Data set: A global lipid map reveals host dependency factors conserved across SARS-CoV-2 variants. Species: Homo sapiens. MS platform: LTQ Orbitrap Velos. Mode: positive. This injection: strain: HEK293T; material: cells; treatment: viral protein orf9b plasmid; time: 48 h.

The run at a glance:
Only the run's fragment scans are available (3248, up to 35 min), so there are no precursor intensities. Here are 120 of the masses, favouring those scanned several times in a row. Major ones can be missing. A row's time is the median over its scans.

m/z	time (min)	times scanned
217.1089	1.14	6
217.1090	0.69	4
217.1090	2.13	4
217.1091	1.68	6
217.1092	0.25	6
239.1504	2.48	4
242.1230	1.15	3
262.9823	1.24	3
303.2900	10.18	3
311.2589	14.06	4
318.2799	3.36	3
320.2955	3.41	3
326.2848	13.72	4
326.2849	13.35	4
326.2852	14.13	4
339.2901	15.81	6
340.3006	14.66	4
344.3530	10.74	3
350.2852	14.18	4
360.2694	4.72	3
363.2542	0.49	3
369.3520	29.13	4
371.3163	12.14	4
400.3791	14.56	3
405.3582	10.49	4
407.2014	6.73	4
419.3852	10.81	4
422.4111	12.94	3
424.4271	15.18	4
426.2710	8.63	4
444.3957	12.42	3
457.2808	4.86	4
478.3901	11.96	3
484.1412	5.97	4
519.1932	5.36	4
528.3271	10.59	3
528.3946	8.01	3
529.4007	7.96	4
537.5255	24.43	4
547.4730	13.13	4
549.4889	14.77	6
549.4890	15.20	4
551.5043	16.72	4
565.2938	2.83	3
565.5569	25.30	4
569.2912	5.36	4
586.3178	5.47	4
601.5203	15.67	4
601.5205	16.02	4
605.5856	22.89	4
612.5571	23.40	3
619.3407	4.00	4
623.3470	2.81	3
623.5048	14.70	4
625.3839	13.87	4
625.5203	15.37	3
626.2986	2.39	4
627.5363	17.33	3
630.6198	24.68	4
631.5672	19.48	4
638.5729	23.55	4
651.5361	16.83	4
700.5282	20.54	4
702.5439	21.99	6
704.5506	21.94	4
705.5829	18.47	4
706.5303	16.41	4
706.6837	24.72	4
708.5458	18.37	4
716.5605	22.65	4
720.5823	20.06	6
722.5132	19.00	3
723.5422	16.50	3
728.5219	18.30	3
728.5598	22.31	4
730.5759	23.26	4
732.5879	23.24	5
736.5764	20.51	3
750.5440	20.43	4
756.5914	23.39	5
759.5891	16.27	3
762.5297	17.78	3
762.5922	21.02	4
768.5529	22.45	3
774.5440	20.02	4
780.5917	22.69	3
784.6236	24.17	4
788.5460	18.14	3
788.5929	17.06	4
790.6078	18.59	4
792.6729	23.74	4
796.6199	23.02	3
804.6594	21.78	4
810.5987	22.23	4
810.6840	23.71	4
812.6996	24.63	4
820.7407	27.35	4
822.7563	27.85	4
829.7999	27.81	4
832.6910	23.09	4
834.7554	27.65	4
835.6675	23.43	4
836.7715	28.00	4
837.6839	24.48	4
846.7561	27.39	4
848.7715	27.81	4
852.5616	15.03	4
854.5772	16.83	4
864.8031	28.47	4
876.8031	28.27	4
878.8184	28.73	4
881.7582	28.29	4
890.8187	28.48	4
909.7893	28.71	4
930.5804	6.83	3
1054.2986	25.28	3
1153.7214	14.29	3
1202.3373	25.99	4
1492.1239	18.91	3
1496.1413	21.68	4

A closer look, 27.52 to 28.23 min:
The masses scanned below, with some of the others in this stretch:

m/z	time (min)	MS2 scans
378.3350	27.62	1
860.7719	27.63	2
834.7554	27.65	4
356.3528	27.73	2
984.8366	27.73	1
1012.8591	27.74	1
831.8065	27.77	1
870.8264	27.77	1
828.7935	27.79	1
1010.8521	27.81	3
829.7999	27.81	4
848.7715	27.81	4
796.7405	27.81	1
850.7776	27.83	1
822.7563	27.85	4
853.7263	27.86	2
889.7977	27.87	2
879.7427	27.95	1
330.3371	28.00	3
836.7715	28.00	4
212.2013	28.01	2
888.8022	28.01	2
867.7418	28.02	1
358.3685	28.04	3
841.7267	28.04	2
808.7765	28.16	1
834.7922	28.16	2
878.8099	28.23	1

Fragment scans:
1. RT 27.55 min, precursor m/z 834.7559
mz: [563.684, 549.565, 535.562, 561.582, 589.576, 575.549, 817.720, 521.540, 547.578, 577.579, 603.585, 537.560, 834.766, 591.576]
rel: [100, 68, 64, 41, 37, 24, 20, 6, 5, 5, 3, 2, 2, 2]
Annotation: Tentative composition C52H100NO6+.

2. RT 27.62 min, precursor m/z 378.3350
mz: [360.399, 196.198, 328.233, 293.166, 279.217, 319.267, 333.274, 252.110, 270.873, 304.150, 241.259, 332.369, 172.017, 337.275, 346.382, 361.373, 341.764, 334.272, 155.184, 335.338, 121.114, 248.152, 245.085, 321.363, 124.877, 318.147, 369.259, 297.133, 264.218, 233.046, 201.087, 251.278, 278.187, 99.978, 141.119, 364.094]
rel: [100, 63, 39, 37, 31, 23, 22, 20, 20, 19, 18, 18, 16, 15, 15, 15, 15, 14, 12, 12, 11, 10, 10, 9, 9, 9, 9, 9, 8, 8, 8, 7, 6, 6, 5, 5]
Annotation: The ion is C22H45NNaO2+. This ion alone may not settle the call. Some main peaks are unassigned, so the spectrum may be mixed.

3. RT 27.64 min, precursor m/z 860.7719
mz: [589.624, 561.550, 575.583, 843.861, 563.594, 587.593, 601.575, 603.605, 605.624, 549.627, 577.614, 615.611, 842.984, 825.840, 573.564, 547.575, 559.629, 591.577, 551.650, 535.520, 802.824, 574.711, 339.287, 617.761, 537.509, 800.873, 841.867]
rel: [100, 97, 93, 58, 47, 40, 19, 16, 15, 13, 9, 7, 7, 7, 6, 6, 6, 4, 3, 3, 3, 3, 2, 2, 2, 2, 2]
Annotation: Tentative composition C54H102NO6+.

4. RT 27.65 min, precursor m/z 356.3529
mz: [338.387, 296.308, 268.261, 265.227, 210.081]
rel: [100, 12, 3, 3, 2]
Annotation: The ion is C22H46NO2+. Some main peaks are unassigned, so the spectrum may be mixed.

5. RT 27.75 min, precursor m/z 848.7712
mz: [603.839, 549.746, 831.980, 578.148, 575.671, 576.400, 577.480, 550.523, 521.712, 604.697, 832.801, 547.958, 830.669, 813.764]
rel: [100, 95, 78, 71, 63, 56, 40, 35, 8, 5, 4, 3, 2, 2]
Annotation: Tentative composition C53H102NO6+. Some main peaks are unassigned, so the spectrum may be mixed.

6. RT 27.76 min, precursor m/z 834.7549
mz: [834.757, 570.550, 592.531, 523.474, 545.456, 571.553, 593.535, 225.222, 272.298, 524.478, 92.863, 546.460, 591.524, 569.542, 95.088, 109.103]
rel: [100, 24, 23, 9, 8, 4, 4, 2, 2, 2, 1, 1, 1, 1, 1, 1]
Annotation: Tentative composition C52H100NO6+. This scan alone may not settle the call.

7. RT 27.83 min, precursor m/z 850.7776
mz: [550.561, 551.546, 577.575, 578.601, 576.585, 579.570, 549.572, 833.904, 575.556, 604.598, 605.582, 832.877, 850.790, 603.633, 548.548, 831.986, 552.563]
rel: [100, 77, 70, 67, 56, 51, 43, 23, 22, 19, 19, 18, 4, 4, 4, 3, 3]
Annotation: Tentative composition C53H102NO6+. The selected precursor is its M+2 isotope peak.

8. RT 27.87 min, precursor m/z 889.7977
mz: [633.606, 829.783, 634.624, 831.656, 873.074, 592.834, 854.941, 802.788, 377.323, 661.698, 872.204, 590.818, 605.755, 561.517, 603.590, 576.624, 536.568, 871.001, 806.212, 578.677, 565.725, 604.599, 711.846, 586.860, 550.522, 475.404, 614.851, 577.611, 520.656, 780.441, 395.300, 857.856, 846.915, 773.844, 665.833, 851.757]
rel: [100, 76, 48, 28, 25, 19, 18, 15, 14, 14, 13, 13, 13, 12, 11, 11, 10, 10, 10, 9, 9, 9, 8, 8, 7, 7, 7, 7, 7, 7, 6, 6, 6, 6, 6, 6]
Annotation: Tentative composition C55H105N2O6+. This ion alone may not settle the call.

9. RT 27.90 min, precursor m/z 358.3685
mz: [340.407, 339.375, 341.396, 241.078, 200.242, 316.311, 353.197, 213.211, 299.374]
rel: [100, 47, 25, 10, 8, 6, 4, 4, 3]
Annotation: Tentative composition C22H48NO2+. Some main peaks are unassigned, so the spectrum may be mixed.

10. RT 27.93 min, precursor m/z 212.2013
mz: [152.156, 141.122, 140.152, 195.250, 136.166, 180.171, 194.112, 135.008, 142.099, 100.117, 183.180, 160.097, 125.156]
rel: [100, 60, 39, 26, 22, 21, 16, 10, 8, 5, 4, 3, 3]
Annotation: Tentative composition C13H26NO+. Some main peaks are unassigned, so the spectrum may be mixed.

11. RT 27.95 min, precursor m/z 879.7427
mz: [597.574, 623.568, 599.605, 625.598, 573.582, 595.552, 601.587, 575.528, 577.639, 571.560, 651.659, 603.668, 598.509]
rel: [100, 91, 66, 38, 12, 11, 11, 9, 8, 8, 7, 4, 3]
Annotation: Tentative composition C55H100NaO6+. This scan alone may not settle the call.

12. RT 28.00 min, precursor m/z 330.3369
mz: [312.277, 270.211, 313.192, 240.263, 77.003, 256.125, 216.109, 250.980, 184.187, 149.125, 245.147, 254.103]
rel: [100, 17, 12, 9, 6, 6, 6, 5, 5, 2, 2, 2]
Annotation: Tentative composition C20H44NO2+. Some main peaks are unassigned, so the spectrum may be mixed.

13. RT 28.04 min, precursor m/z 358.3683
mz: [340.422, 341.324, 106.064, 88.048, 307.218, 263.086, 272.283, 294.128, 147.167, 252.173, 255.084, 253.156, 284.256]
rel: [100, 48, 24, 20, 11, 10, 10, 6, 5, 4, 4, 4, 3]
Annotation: Tentative composition C22H48NO2+.

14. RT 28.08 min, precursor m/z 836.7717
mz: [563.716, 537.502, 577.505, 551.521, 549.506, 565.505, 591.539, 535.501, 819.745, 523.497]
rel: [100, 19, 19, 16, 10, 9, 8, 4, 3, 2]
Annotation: Tentative composition C52H102NO6+.

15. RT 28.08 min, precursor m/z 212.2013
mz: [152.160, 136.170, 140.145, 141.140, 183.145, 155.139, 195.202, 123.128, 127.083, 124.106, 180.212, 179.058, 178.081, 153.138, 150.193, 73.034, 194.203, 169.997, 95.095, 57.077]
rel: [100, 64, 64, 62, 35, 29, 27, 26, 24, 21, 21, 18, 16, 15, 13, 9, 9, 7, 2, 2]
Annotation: Tentative composition C13H26NO+. Some main peaks are unassigned, so the spectrum may be mixed.

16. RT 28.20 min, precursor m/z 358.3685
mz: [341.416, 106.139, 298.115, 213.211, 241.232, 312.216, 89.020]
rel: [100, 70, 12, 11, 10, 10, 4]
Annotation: The ion is C22H48NO2+. Some main peaks are unassigned, so the spectrum may be mixed.

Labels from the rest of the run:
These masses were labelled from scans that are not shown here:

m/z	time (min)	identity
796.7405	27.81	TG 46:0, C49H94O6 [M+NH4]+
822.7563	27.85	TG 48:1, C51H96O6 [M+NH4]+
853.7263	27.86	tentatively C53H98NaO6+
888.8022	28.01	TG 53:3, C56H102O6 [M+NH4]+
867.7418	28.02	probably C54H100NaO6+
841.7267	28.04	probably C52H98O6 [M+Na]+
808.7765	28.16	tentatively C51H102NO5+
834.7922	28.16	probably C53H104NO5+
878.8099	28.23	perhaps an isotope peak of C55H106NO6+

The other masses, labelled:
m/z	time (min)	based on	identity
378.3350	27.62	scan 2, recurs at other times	probably C22H45NNaO2+ (the spectrum may be mixed) (perhaps background, or a peak's tail)
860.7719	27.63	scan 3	tentatively C54H102NO6+
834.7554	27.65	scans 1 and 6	tentatively C52H100NO6+
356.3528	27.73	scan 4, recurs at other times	probably C22H46NO2+ (the spectrum may be mixed) (perhaps background, or a peak's tail)
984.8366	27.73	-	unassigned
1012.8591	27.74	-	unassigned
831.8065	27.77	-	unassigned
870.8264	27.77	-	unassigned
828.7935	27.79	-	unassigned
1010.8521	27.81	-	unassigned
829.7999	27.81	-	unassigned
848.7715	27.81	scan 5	tentatively C53H102NO6+ (the spectrum may be mixed)
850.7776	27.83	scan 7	perhaps an isotope peak of C53H102NO6+
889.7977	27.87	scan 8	tentatively C55H105N2O6+
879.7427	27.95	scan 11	tentatively C55H100NaO6+
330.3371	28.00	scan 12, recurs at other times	tentatively C20H44NO2+ (the spectrum may be mixed) (perhaps background, or a peak's tail)
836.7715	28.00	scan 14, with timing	probably [M+NH4]+ of the molecule that gives 841.7267 (C52H98O6)
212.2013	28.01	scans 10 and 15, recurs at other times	tentatively C13H26NO+ (the spectrum may be mixed) (perhaps background, or a peak's tail)
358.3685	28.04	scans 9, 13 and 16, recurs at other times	tentatively C22H48NO2+ (the spectrum may be mixed) (perhaps background, or a peak's tail)

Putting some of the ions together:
- At 28.04 min, 2 masses probably come from one molecule, C52H98O6: 841.7267 [M+Na]+ and 836.7715 [M+NH4]+.